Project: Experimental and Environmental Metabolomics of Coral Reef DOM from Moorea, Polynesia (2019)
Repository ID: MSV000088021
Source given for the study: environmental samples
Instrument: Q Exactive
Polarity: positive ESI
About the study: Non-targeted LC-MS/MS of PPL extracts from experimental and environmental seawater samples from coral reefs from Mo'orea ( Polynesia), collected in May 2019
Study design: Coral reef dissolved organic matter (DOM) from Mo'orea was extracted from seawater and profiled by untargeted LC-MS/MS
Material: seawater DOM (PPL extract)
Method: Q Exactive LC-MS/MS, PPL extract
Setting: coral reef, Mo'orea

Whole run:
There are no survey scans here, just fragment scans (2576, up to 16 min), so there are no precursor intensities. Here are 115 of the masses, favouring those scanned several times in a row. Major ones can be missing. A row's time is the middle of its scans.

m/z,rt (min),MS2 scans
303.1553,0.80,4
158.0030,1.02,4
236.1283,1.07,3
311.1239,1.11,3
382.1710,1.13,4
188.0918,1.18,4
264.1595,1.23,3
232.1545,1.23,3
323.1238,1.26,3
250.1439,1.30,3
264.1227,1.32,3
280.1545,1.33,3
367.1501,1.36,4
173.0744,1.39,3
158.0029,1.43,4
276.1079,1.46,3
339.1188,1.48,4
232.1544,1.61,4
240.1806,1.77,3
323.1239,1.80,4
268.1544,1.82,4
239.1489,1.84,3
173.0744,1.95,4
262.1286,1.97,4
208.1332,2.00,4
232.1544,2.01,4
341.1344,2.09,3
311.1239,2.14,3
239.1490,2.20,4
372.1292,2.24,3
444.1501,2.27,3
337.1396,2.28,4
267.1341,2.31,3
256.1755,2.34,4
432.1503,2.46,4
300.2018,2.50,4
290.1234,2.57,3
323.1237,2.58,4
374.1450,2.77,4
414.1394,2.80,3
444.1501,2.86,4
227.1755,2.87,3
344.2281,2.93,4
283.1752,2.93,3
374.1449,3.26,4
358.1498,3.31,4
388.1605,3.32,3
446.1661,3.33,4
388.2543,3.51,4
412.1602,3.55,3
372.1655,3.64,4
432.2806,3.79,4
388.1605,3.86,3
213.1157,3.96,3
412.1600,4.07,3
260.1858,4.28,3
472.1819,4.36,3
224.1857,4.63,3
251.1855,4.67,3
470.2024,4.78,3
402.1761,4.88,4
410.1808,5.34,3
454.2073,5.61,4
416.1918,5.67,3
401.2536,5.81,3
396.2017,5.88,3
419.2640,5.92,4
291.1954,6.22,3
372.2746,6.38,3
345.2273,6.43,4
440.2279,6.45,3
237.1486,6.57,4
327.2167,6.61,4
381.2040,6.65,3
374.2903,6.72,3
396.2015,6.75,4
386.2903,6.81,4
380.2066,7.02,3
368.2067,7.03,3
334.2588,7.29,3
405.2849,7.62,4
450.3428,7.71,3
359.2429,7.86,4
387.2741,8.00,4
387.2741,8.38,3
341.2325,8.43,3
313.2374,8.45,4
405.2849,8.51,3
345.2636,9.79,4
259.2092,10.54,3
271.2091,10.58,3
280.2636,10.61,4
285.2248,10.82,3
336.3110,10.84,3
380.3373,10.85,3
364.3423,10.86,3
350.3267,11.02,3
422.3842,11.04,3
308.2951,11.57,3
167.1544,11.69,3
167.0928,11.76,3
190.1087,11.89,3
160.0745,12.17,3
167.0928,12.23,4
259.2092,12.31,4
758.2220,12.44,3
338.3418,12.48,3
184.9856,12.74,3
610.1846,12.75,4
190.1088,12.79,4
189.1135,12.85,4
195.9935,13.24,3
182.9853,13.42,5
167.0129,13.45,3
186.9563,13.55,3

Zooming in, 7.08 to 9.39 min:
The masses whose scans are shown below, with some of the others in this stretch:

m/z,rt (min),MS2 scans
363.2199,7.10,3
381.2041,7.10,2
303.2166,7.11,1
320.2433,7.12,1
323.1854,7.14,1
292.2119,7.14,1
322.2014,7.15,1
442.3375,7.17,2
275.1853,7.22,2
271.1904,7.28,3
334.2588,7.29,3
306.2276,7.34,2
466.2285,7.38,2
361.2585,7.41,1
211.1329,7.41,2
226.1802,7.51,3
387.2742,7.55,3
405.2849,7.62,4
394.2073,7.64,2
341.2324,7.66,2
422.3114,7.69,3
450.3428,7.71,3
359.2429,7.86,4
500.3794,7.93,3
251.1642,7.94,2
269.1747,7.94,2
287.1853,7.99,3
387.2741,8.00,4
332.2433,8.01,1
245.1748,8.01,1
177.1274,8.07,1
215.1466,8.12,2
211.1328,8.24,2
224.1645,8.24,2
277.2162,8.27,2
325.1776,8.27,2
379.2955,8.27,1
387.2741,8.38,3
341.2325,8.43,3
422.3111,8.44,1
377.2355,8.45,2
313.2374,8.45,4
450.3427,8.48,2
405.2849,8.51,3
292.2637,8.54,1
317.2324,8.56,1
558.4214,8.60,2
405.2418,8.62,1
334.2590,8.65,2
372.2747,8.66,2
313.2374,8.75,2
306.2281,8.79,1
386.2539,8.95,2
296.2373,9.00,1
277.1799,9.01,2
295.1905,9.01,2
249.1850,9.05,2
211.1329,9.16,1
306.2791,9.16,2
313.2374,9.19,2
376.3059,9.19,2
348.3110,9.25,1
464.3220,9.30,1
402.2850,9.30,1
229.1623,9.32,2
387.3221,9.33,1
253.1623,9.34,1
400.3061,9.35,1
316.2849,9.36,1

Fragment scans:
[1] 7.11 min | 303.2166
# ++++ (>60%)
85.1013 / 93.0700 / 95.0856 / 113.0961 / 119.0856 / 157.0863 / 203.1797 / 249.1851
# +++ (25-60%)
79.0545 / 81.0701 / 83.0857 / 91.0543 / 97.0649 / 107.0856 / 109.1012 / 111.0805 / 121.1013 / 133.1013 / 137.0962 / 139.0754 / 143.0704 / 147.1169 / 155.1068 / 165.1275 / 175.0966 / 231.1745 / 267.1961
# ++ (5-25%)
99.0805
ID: Ion C16H31O5+, likely [M+H]+ of C16H30O5; structure open. (p = 0.94).
Annotated peaks:
m/z 79.0545 C6H7+
m/z 81.0701 C6H9+
m/z 83.0857 C6H11+
m/z 85.1013 C6H13+
m/z 91.0543 C7H7+
m/z 93.0700 C7H9+
m/z 95.0856 C7H11+
m/z 97.0649 C6H9O+
m/z 99.0805 C6H11O+
m/z 107.0856 C8H11+
m/z 109.1012 C8H13+
m/z 111.0805 C7H11O+
m/z 113.0961 C7H13O+
m/z 119.0856 C9H11+
m/z 121.1013 C9H13+
m/z 133.1013 C10H13+
m/z 137.0962 C9H13O+
m/z 139.0754 C8H11O2+
m/z 143.0704 C7H11O3+
m/z 147.1169 C11H15+
m/z 155.1068 C9H15O2+
m/z 157.0863 C8H13O3+
m/z 165.1275 C11H17O+
m/z 175.0966 C8H15O4+
m/z 203.1797 C15H23+
m/z 231.1745 C16H23O+
m/z 249.1851 C16H25O2+
m/z 267.1961 C16H27O3+

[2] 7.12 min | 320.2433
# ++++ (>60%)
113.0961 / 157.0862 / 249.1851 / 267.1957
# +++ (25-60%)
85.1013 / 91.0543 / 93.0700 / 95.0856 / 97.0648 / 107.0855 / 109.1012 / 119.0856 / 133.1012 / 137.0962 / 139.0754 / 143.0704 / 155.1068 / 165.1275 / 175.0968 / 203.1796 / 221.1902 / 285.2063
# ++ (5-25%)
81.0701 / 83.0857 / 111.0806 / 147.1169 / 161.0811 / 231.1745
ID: Comes out with scan 1, and together they fit one molecule, C16H30O5, as [M+H]+ there and [M+NH4]+ here. The ion is then C16H34NO5+.
Annotated peaks:
m/z 81.0701 C6H9+
m/z 83.0857 C6H11+
m/z 85.1013 C6H13+
m/z 91.0543 C7H7+
m/z 93.0700 C7H9+
m/z 95.0856 C7H11+
m/z 97.0648 C6H9O+
m/z 107.0855 C8H11+
m/z 109.1012 C8H13+
m/z 111.0806 C7H11O+
m/z 113.0961 C7H13O+
m/z 119.0856 C9H11+
m/z 133.1012 C10H13+
m/z 137.0962 C9H13O+
m/z 139.0754 C8H11O2+
m/z 143.0704 C7H11O3+
m/z 147.1169 C11H15+
m/z 155.1068 C9H15O2+
m/z 157.0862 C8H13O3+
m/z 161.0811 C7H13O4+
m/z 165.1275 C11H17O+
m/z 175.0968 C8H15O4+
m/z 203.1796 C15H23+
m/z 221.1902 C15H25O+
m/z 231.1745 C16H23O+
m/z 249.1851 C16H25O2+
m/z 267.1957 C16H27O3+
m/z 285.2063 C16H29O4+

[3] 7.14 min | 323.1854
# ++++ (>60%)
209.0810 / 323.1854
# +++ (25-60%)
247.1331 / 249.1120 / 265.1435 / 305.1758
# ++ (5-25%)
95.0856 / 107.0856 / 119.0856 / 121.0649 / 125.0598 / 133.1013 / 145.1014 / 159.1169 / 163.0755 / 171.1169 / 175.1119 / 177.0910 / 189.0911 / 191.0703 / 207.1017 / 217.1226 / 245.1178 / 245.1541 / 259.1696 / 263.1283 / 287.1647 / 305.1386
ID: Ion C18H27O5+, likely [M+H]+ of C18H26O5; structure open. (p = 0.88).
Annotated peaks:
m/z 95.0856 C7H11+
m/z 107.0856 C8H11+
m/z 119.0856 C9H11+
m/z 121.0649 C8H9O+
m/z 125.0598 C7H9O2+
m/z 133.1013 C10H13+
m/z 145.1014 C11H13+
m/z 159.1169 C12H15+
m/z 163.0755 C10H11O2+
m/z 171.1169 C13H15+
m/z 175.1119 C12H15O+
m/z 177.0910 C11H13O2+
m/z 189.0911 C12H13O2+
m/z 191.0703 C11H11O3+
m/z 207.1017 C12H15O3+
m/z 209.0810 C11H13O4+
m/z 217.1226 C14H17O2+
m/z 245.1178 C15H17O3+
m/z 245.1541 C16H21O2+
m/z 247.1331 C15H19O3+
m/z 249.1120 C14H17O4+
m/z 259.1696 C17H23O2+
m/z 263.1283 C15H19O4+
m/z 265.1435 C15H21O4+
m/z 287.1647 C18H23O3+
m/z 305.1758 C18H25O4+
m/z 323.1854 C18H27O5+ precursor

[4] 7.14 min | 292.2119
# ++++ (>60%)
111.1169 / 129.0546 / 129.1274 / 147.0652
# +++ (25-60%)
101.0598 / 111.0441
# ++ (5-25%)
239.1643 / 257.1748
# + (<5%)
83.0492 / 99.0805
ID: Ion C14H30NO5+, likely [M+NH4]+ of C14H26O5; structure open. (p = 0.99).
Annotated peaks:
m/z 83.0492 C5H7O+
m/z 99.0805 C6H11O+
m/z 101.0598 C5H9O2+
m/z 111.0441 C6H7O2+
m/z 111.1169 C8H15+
m/z 129.0546 C6H9O3+
m/z 129.1274 C8H17O+
m/z 147.0652 C6H11O4+
m/z 239.1643 C14H23O3+
m/z 257.1748 C14H25O4+

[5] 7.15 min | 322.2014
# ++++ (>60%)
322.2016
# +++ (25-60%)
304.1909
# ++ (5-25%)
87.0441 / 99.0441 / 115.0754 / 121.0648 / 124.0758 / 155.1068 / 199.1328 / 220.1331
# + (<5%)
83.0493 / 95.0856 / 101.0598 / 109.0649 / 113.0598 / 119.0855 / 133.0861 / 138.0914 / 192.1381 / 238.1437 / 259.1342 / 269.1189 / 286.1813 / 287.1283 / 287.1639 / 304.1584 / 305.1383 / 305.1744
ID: Ion formula C18H28NO4+; adduct and structure open. (p = 1.00).
Annotated peaks:
m/z 83.0493 C5H7O+
m/z 87.0441 C4H7O2+
m/z 95.0856 C7H11+
m/z 99.0441 C5H7O2+
m/z 101.0598 C5H9O2+
m/z 109.0649 C7H9O+
m/z 113.0598 C6H9O2+
m/z 115.0754 C6H11O2+
m/z 119.0855 C9H11+
m/z 121.0648 C8H9O+
m/z 124.0758 C7H10NO+
m/z 138.0914 C8H12NO+
m/z 155.1068 C9H15O2+
m/z 192.1381 C12H18NO+
m/z 199.1328 C11H19O3+
m/z 220.1331 C13H18NO2+
m/z 238.1437 C13H20NO3+
m/z 286.1813 C18H24NO2+
m/z 287.1639 C18H23O3+
m/z 304.1909 C18H26NO3+
m/z 305.1744 C18H25O4+
m/z 322.2016 C18H28NO4+ precursor

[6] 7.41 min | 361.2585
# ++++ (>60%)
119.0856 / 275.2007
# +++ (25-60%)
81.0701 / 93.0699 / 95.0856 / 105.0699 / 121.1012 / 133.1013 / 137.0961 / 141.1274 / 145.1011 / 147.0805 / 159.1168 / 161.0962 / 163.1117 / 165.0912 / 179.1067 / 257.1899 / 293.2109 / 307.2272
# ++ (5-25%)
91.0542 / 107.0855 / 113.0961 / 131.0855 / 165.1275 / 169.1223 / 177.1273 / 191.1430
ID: Ion C19H37O6+, likely [M+H]+ of C19H36O6; structure open. (p = 0.97).
Annotated peaks:
m/z 81.0701 C6H9+
m/z 91.0542 C7H7+
m/z 93.0699 C7H9+
m/z 95.0856 C7H11+
m/z 105.0699 C8H9+
m/z 107.0855 C8H11+
m/z 113.0961 C7H13O+
m/z 119.0856 C9H11+
m/z 121.1012 C9H13+
m/z 131.0855 C10H11+
m/z 133.1013 C10H13+
m/z 137.0961 C9H13O+
m/z 141.1274 C9H17O+
m/z 145.1011 C11H13+
m/z 147.0805 C10H11O+
m/z 159.1168 C12H15+
m/z 161.0962 C11H13O+
m/z 163.1117 C11H15O+
m/z 165.0912 C10H13O2+
m/z 165.1275 C11H17O+
m/z 169.1223 C10H17O2+
m/z 177.1273 C12H17O+
m/z 179.1067 C11H15O2+
m/z 191.1430 C13H19O+
m/z 257.1899 C18H25O+
m/z 275.2007 C18H27O2+
m/z 293.2109 C18H29O3+
m/z 307.2272 C19H31O3+

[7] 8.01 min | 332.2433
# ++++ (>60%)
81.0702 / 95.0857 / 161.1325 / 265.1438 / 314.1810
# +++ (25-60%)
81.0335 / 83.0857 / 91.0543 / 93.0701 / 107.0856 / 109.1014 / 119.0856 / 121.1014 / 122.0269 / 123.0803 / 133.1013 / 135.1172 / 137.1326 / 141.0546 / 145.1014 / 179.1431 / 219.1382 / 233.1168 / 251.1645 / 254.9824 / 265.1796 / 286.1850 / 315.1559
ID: Tentative composition C17H34NO5+. This ion alone may not settle the call. (p = 0.84).
Annotated peaks:
m/z 81.0335 C5H5O+
m/z 81.0702 C6H9+
m/z 83.0857 C6H11+
m/z 91.0543 C7H7+
m/z 93.0701 C7H9+
m/z 95.0857 C7H11+
m/z 107.0856 C8H11+
m/z 109.1014 C8H13+
m/z 119.0856 C9H11+
m/z 121.1014 C9H13+
m/z 123.0803 C8H11O+
m/z 133.1013 C10H13+
m/z 135.1172 C10H15+
m/z 137.1326 C10H17+
m/z 141.0546 C7H9O3+
m/z 145.1014 C11H13+
m/z 161.1325 C12H17+
m/z 179.1431 C12H19O+
m/z 219.1382 C14H19O2+
m/z 251.1645 C15H23O3+
m/z 265.1796 C16H25O3+

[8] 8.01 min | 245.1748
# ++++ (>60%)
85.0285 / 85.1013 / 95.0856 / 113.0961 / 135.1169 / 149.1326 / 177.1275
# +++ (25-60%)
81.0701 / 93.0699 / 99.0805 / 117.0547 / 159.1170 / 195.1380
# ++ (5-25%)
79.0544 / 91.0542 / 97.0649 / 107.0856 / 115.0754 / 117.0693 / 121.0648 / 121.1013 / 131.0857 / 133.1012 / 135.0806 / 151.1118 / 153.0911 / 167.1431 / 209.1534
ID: Ion C13H25O4+, likely [M+H]+ of C13H24O4; structure open. (p = 0.97).
Annotated peaks:
m/z 79.0544 C6H7+
m/z 81.0701 C6H9+
m/z 85.0285 C4H5O2+
m/z 85.1013 C6H13+
m/z 91.0542 C7H7+
m/z 93.0699 C7H9+
m/z 95.0856 C7H11+
m/z 97.0649 C6H9O+
m/z 99.0805 C6H11O+
m/z 107.0856 C8H11+
m/z 113.0961 C7H13O+
m/z 115.0754 C6H11O2+
m/z 117.0547 C5H9O3+
m/z 117.0693 C9H9+
m/z 121.0648 C8H9O+
m/z 121.1013 C9H13+
m/z 131.0857 C10H11+
m/z 133.1012 C10H13+
m/z 135.1169 C10H15+
m/z 149.1326 C11H17+
m/z 151.1118 C10H15O+
m/z 159.1170 C12H15+
m/z 167.1431 C11H19O+
m/z 177.1275 C12H17O+
m/z 195.1380 C12H19O2+
m/z 209.1534 C13H21O2+

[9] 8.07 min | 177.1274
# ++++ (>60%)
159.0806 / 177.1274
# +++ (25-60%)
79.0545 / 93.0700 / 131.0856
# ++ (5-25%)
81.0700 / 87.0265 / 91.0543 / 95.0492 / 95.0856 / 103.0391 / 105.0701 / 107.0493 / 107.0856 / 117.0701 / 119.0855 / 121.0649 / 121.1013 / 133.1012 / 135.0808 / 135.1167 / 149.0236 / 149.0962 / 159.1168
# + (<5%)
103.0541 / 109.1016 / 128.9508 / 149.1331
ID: Ion formula C12H17O+; adduct and structure open. May be an in-source fragment. (p = 1.00).
Annotated peaks:
m/z 79.0545 C6H7+
m/z 81.0700 C6H9+
m/z 91.0543 C7H7+
m/z 93.0700 C7H9+
m/z 95.0492 C6H7O+
m/z 95.0856 C7H11+
m/z 105.0701 C8H9+
m/z 107.0493 C7H7O+
m/z 107.0856 C8H11+
m/z 117.0701 C9H9+
m/z 119.0855 C9H11+
m/z 121.0649 C8H9O+
m/z 121.1013 C9H13+
m/z 131.0856 C10H11+
m/z 133.1012 C10H13+
m/z 135.0808 C9H11O+
m/z 135.1167 C10H15+
m/z 149.0962 C10H13O+
m/z 159.1168 C12H15+
m/z 177.1274 C12H17O+ precursor

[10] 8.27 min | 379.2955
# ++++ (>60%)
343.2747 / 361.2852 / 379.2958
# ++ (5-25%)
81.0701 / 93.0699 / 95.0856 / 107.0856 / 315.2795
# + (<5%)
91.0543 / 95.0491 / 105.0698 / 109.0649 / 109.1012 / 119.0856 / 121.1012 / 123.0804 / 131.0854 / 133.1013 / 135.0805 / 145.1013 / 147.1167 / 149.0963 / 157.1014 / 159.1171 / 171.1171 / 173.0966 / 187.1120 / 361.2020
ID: Ion C22H39N2O3+, likely [M+H]+ of C22H38N2O3; structure open. (p = 0.84).
Possible structures for C22H38N2O3 [M+H]+ (probability):
CCCCCC(O)C=CC1C(O)CC2C=C(CCNCC(=O)N(C)C)CC21 (0.11)
O=C(O)C=CC(CCCCCCCCCCCCCCO)Nc1ccc[nH]1 (in silico) (0.11)
CC12CCC(O)CC1CCC1C2CCC2(C)C(C=NOCCN)CCC12O (0.11)
CCCCCC(O)C=CC1C(O)CC2N=C(CCCCC(=O)N(C)C)CC21 (0.07)
other (0.60)
Annotated peaks:
m/z 81.0701 C6H9+
m/z 91.0543 C7H7+
m/z 93.0699 C7H9+
m/z 95.0491 C6H7O+
m/z 95.0856 C7H11+
m/z 105.0698 C8H9+
m/z 107.0856 C8H11+
m/z 109.0649 C7H9O+
m/z 109.1012 C8H13+
m/z 119.0856 C9H11+
m/z 121.1012 C9H13+
m/z 123.0804 C8H11O+
m/z 131.0854 C10H11+
m/z 133.1013 C10H13+
m/z 135.0805 C9H11O+
m/z 145.1013 C11H13+
m/z 147.1167 C11H15+
m/z 149.0963 C10H13O+
m/z 157.1014 C12H13+
m/z 159.1171 C12H15+
m/z 171.1171 C13H15+
m/z 173.0966 C12H13O+
m/z 187.1120 C13H15O+
m/z 315.2795 C21H35N2+
m/z 343.2747 C22H35N2O+
m/z 361.2852 C22H37N2O2+
m/z 379.2958 C22H39N2O3+ precursor

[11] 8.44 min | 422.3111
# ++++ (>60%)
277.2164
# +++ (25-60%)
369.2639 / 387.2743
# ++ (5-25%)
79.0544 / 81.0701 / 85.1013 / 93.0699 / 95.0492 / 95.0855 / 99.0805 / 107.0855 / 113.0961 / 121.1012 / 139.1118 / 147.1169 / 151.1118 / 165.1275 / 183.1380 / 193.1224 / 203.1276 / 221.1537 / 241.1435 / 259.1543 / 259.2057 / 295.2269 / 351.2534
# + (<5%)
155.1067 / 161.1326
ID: Tentatively the lipid MG 18:1;O3 (C21H40O7, [M+NH4]+). (p = 0.50).
Annotated peaks:
m/z 79.0544 C6H7+
m/z 81.0701 C6H9+
m/z 85.1013 C6H13+
m/z 93.0699 C7H9+
m/z 95.0492 C6H7O+
m/z 95.0855 C7H11+
m/z 99.0805 C6H11O+
m/z 107.0855 C8H11+
m/z 113.0961 C7H13O+
m/z 121.1012 C9H13+
m/z 139.1118 C9H15O+
m/z 147.1169 C11H15+
m/z 151.1118 C10H15O+
m/z 155.1067 C9H15O2+
m/z 161.1326 C12H17+
m/z 165.1275 C11H17O+
m/z 183.1380 C11H19O2+
m/z 193.1224 C12H17O2+
m/z 203.1276 C10H19O4+
m/z 221.1537 C14H21O2+
m/z 259.2057 C18H27O+
m/z 277.2164 C18H29O2+
m/z 295.2269 C18H31O3+
m/z 351.2534 C21H35O4+
m/z 369.2639 C21H37O5+
m/z 387.2743 C21H39O6+

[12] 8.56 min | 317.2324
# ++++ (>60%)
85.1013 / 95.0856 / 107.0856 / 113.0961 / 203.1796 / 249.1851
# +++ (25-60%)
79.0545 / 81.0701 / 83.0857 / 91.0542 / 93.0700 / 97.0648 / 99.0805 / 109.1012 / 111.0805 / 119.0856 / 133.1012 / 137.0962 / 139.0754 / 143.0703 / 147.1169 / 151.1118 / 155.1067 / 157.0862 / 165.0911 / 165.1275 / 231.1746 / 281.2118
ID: Ion C17H33O5+, likely [M+H]+ of C17H32O5; structure open. (p = 0.97).
Annotated peaks:
m/z 79.0545 C6H7+
m/z 81.0701 C6H9+
m/z 83.0857 C6H11+
m/z 85.1013 C6H13+
m/z 91.0542 C7H7+
m/z 93.0700 C7H9+
m/z 95.0856 C7H11+
m/z 97.0648 C6H9O+
m/z 99.0805 C6H11O+
m/z 107.0856 C8H11+
m/z 109.1012 C8H13+
m/z 111.0805 C7H11O+
m/z 113.0961 C7H13O+
m/z 119.0856 C9H11+
m/z 133.1012 C10H13+
m/z 137.0962 C9H13O+
m/z 139.0754 C8H11O2+
m/z 143.0703 C7H11O3+
m/z 147.1169 C11H15+
m/z 151.1118 C10H15O+
m/z 155.1067 C9H15O2+
m/z 157.0862 C8H13O3+
m/z 165.0911 C10H13O2+
m/z 165.1275 C11H17O+
m/z 203.1796 C15H23+
m/z 231.1746 C16H23O+
m/z 249.1851 C16H25O2+
m/z 281.2118 C17H29O3+

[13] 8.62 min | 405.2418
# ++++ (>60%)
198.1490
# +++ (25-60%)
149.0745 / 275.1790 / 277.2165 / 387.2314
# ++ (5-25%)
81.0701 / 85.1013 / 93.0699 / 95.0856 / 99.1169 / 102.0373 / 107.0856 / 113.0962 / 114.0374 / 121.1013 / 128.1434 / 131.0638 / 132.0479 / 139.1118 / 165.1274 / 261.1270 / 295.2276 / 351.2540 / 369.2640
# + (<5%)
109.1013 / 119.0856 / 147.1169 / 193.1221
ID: Ion C19H37N2O5S+, likely [M+H]+ of C19H36N2O5S; structure open. (p = 0.96).
Possible structures for C19H36N2O5S [M+H]+ (probability):
CCCC(CCC)C(=O)SCCNC(=O)CCNC(=O)C(O)C(C)(C)CO (in silico) (0.05)
CCCCCCCC(=O)N(CCC(=O)NCCS)C(=O)C(O)C(C)(C)CO (0.04)
CCCCCCCC(=O)SCCNC(=O)CCNC(=O)C(O)C(C)(C)CO (in silico) (0.03)
other (0.88)
Annotated peaks:
m/z 81.0701 C6H9+
m/z 85.1013 C6H13+
m/z 93.0699 C7H9+
m/z 95.0856 C7H11+
m/z 99.1169 C7H15+
m/z 102.0373 C4H8NS+
m/z 107.0856 C8H11+
m/z 109.1013 C8H13+
m/z 113.0962 C7H13O+
m/z 114.0374 C5H8NS+
m/z 119.0856 C9H11+
m/z 121.1013 C9H13+
m/z 128.1434 C8H18N+
m/z 131.0638 C5H11N2S+
m/z 132.0479 C5H10NOS+
m/z 139.1118 C9H15O+
m/z 147.1169 C11H15+
m/z 149.0745 C5H13N2OS+
m/z 165.1274 C11H17O+
m/z 193.1221 C12H17O2+
m/z 198.1490 C11H20NO2+
m/z 261.1270 C11H21N2O3S+
m/z 275.1790 C13H27N2O2S+
m/z 277.2165 C18H29O2+
m/z 295.2276 C18H31O3+
m/z 387.2314 C19H35N2O4S+

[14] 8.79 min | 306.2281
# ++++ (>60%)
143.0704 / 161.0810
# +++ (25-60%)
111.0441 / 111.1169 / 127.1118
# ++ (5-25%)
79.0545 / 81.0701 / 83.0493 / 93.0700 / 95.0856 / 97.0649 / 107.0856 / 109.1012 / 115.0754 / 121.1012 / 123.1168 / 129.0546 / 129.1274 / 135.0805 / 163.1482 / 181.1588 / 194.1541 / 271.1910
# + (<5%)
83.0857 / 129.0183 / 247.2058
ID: Ranked ion formulas (unconfirmed): C15H32NO5+, score 0.57. If C15H32NO5+: assigned ions: 271.1910 C15H27O4+, 194.1541 C12H20NO+, 181.1588 C12H21O+, 163.1482 C12H19+, 161.0810 C7H13O4+, 143.0704 C7H11O3+, 135.0805 C9H11O+, 129.1274 C8H17O+, 129.0546 C6H9O3+, 129.0183 C5H5O4+, 127.1118 C8H15O+, 123.1168 C9H15+, 121.1012 C9H13+, 115.0754 C6H11O2+, 111.1169 C8H15+, 111.0441 C6H7O2+, 109.1012 C8H13+, 107.0856 C8H11+, 97.0649 C6H9O+, 95.0856 C7H11+, 93.0700 C7H9+, 83.0493 C5H7O+, 81.0701 C6H9+, 79.0545 C6H7+.

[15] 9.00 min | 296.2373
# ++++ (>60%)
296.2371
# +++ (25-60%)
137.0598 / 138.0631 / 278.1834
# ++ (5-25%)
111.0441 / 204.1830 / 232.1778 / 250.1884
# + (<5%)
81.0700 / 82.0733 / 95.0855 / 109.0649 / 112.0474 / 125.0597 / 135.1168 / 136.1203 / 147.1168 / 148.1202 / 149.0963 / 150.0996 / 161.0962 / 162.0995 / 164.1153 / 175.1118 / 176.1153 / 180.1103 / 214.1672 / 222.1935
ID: Low-mass fragments fit 81.0700 C6H9+.

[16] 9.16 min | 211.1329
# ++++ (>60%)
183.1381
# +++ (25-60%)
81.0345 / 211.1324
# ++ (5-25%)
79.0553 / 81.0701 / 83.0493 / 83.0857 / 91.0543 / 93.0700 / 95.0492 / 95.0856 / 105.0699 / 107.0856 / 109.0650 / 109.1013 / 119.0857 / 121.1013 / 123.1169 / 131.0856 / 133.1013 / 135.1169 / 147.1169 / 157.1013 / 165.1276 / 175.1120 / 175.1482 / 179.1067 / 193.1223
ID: Ion formula C12H19O3+; adduct and structure open. (p = 1.00).
Annotated peaks:
m/z 81.0345 C5H5O+
m/z 81.0701 C6H9+
m/z 83.0493 C5H7O+
m/z 83.0857 C6H11+
m/z 91.0543 C7H7+
m/z 93.0700 C7H9+
m/z 95.0492 C6H7O+
m/z 95.0856 C7H11+
m/z 105.0699 C8H9+
m/z 107.0856 C8H11+
m/z 109.0650 C7H9O+
m/z 109.1013 C8H13+
m/z 119.0857 C9H11+
m/z 121.1013 C9H13+
m/z 123.1169 C9H15+
m/z 131.0856 C10H11+
m/z 133.1013 C10H13+
m/z 135.1169 C10H15+
m/z 147.1169 C11H15+
m/z 157.1013 C12H13+
m/z 165.1276 C11H17O+
m/z 175.1120 C12H15O+
m/z 179.1067 C11H15O2+
m/z 183.1381 C11H19O2+
m/z 193.1223 C12H17O2+
m/z 211.1324 C12H19O3+ precursor

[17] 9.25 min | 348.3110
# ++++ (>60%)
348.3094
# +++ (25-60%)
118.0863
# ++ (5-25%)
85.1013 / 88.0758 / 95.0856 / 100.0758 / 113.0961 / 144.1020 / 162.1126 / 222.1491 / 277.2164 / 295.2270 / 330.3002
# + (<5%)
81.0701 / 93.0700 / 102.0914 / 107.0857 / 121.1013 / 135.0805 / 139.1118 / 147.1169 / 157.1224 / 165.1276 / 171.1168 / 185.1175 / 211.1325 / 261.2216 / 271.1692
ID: Ion C19H42NO4+, likely [M+H]+ of C19H41NO4; structure open. (p = 0.88).
Possible structures for C19H41NO4 [M+H]+ (probability):
1-[bis(2-hydroxyethyl)amino]-3-dodecoxypropan-2-ol, CCCCCCCCCCCCOCC(O)CN(CCO)CCO (0.13)
other (0.87)
Annotated peaks:
m/z 81.0701 C6H9+
m/z 85.1013 C6H13+
m/z 88.0758 C4H10NO+
m/z 93.0700 C7H9+
m/z 95.0856 C7H11+
m/z 100.0758 C5H10NO+
m/z 102.0914 C5H12NO+
m/z 113.0961 C7H13O+
m/z 118.0863 C5H12NO2+
m/z 121.1013 C9H13+
m/z 135.0805 C9H11O+
m/z 139.1118 C9H15O+
m/z 144.1020 C7H14NO2+
m/z 147.1169 C11H15+
m/z 162.1126 C7H16NO3+
m/z 165.1276 C11H17O+
m/z 185.1175 C10H17O3+
m/z 330.3002 C19H40NO3+
m/z 348.3094 C19H42NO4+ precursor

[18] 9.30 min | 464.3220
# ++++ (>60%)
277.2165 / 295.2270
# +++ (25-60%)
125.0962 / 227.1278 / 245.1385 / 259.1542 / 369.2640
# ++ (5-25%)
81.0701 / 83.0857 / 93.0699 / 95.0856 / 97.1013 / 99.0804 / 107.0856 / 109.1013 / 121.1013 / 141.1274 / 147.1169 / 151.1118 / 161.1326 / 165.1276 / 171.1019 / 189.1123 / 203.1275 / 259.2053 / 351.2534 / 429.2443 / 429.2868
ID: Ranked ion formulas (unconfirmed): C23H46NO8+, score 0.20. Low-mass fragments fit 171.1019 C9H15O3+, 165.1276 C11H17O+, 161.1326 C12H17+, 151.1118 C10H15O+, 147.1169 C11H15+, 141.1274 C9H17O+, 125.0962 C8H13O+, 121.1013 C9H13+, 109.1013 C8H13+, 107.0856 C8H11+, 99.0804 C6H11O+, 97.1013 C7H13+, 95.0856 C7H11+, 93.0699 C7H9+, 83.0857 C6H11+, 81.0701 C6H9+.

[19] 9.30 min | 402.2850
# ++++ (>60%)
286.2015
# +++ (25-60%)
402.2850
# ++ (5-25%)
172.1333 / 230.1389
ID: Tentative composition C21H40NO6+. (p = 0.79).
Annotated peaks:
m/z 172.1333 C9H18NO2+
m/z 230.1389 C11H20NO4+
m/z 286.2015 C15H28NO4+
m/z 402.2850 C21H40NO6+ precursor

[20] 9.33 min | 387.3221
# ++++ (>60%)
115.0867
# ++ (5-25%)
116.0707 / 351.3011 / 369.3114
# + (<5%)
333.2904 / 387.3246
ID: [M+H]+ of C21H42N2O4; a weak lead is 3-hydroxyhexadecanoyl ornithine, CCCCCCCCCCCCCC(O)CC(=O)NC(CCCN)C(=O)O or something close to it. (p = 0.62).
Annotated peaks:
m/z 115.0867 C5H11N2O+
m/z 116.0707 C5H10NO2+
m/z 351.3011 C21H39N2O2+
m/z 369.3114 C21H41N2O3+
m/z 387.3246 C21H43N2O4+ precursor

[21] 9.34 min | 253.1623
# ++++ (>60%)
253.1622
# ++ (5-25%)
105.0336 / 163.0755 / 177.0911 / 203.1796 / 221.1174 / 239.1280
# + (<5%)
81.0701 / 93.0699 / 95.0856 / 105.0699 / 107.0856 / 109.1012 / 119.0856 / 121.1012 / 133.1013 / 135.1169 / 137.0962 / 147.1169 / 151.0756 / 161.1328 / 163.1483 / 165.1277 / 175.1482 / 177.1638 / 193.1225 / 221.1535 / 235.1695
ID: Tentative composition C15H25OS+. This ion alone may not settle the call.

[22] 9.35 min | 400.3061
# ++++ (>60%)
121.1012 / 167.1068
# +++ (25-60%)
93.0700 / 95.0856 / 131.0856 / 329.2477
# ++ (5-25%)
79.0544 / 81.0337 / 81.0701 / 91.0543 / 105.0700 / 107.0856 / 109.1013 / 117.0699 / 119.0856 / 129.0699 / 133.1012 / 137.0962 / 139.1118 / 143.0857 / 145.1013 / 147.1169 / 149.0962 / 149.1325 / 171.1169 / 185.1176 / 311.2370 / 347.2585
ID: Tentatively the lipid FA 22:3;O3 (C22H38O5, [M+NH4]+). (p = 0.51).
Annotated peaks:
m/z 79.0544 C6H7+
m/z 81.0337 C5H5O+
m/z 81.0701 C6H9+
m/z 91.0543 C7H7+
m/z 93.0700 C7H9+
m/z 95.0856 C7H11+
m/z 105.0700 C8H9+
m/z 107.0856 C8H11+
m/z 109.1013 C8H13+
m/z 117.0699 C9H9+
m/z 119.0856 C9H11+
m/z 121.1012 C9H13+
m/z 129.0699 C10H9+
m/z 131.0856 C10H11+
m/z 133.1012 C10H13+
m/z 137.0962 C9H13O+
m/z 139.1118 C9H15O+
m/z 143.0857 C11H11+
m/z 145.1013 C11H13+
m/z 147.1169 C11H15+
m/z 149.0962 C10H13O+
m/z 149.1325 C11H17+
m/z 167.1068 C10H15O2+
m/z 171.1169 C13H15+
m/z 185.1176 C10H17O3+
m/z 311.2370 C22H31O+
m/z 329.2477 C22H33O2+
m/z 347.2585 C22H35O3+

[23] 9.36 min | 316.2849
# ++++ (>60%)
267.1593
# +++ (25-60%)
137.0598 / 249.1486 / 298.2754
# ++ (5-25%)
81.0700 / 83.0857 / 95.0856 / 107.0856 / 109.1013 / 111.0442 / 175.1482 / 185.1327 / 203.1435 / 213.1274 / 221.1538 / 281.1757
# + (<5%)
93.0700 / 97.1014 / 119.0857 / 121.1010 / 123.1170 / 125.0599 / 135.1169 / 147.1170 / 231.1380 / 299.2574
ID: Tentative composition C18H38NO3+.

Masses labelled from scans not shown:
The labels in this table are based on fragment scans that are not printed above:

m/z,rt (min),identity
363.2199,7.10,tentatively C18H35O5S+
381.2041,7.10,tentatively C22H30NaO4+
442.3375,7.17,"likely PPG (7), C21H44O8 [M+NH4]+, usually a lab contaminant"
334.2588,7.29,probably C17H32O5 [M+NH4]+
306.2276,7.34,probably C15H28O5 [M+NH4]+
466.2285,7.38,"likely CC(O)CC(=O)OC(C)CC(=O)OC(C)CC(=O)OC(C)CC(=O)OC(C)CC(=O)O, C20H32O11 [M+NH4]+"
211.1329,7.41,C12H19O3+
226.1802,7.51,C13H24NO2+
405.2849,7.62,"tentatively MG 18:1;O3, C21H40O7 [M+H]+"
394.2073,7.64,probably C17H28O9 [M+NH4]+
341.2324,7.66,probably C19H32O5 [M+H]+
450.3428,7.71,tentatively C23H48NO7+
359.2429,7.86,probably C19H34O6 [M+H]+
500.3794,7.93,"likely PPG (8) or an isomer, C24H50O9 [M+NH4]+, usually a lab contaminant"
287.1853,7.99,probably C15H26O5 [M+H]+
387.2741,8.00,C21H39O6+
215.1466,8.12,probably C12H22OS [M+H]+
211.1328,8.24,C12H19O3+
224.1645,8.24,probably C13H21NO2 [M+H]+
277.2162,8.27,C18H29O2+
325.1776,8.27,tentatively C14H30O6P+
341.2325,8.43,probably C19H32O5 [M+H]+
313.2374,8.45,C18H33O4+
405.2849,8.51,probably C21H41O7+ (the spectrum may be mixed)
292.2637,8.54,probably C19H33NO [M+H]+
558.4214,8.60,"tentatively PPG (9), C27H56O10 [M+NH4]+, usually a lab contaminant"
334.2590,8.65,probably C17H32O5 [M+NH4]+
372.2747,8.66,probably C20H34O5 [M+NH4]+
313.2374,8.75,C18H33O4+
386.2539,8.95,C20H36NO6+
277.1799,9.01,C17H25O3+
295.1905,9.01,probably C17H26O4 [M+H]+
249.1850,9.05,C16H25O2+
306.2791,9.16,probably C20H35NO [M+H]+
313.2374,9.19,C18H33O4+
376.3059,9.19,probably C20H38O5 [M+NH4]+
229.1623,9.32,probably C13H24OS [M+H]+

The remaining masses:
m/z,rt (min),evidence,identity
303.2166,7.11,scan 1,probably C16H30O5 [M+H]+
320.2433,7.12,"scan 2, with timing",probably [M+NH4]+ of the molecule that gives 303.2166 (C16H30O5)
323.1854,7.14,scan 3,probably C18H26O5 [M+H]+
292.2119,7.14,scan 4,probably C14H26O5 [M+NH4]+
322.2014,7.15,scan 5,C18H28NO4+
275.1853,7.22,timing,probably [M+H]+ of the molecule that gives 292.2119 (C14H26O5)
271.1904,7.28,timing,probably [M+H-H2O]+ of the molecule that gives 306.2276 (C15H28O5)
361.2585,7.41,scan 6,probably C19H36O6 [M+H]+
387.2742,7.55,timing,probably [M+H-H2O]+ of the molecule that gives 405.2849 (tentatively MG 18:1;O3)
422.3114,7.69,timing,probably [M+NH4]+ of the molecule that gives 405.2849 (tentatively MG 18:1;O3)
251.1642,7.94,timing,probably [M+H-2H2O]+ of the molecule that gives 287.1853 (C15H26O5)
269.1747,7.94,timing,probably [M+H-H2O]+ of the molecule that gives 287.1853 (C15H26O5)
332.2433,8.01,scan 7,tentatively C17H34NO5+
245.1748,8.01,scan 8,probably C13H24O4 [M+H]+
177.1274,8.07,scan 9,C12H17O+
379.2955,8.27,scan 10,probably C22H38N2O3 [M+H]+
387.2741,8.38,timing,probably [M+H-H2O]+ of the molecule that gives 422.3111 (tentatively MG 18:1;O3)
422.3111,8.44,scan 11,"tentatively MG 18:1;O3, C21H40O7 [M+NH4]+"
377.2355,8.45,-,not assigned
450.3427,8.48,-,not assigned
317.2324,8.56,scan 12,probably C17H32O5 [M+H]+
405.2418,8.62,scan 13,probably C19H36N2O5S [M+H]+
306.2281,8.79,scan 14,not assigned
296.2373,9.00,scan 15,not assigned
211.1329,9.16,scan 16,C12H19O3+
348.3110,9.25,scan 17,probably C19H41NO4 [M+H]+
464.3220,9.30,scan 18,not assigned
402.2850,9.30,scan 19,tentatively C21H40NO6+
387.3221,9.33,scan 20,"tentatively 3-hydroxyhexadecanoyl ornithine or an isomer, C21H42N2O4 [M+H]+"
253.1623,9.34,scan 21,tentatively C15H25OS+
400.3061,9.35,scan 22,"tentatively FA 22:3;O3, C22H38O5 [M+NH4]+"
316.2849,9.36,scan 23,tentatively C18H38NO3+

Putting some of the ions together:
- At 7.11 min, 2 masses probably come from one molecule, C16H30O5: 303.2166 [M+H]+ and 320.2433 [M+NH4]+.
- At 7.14 min, 2 masses probably come from one molecule, C14H26O5: 292.2119 [M+NH4]+ and 275.1853 [M+H]+.
- At 7.34 min, 2 masses probably come from one molecule, C15H28O5: 306.2276 [M+NH4]+ and 271.1904 [M+H-H2O]+.
- At 7.62 min, 3 masses probably come from one molecule, tentatively MG 18:1;O3 (C21H40O7): 405.2849 [M+H]+, 422.3114 [M+NH4]+ and 387.2742 [M+H-H2O]+.
- At 7.99 min, 3 masses probably come from one molecule, C15H26O5: 287.1853 [M+H]+, 269.1747 [M+H-H2O]+ and 251.1642 [M+H-2H2O]+.
- At 8.44 min, 2 masses probably come from one molecule, tentatively MG 18:1;O3 (C21H40O7): 422.3111 [M+NH4]+ and 387.2741 [M+H-H2O]+.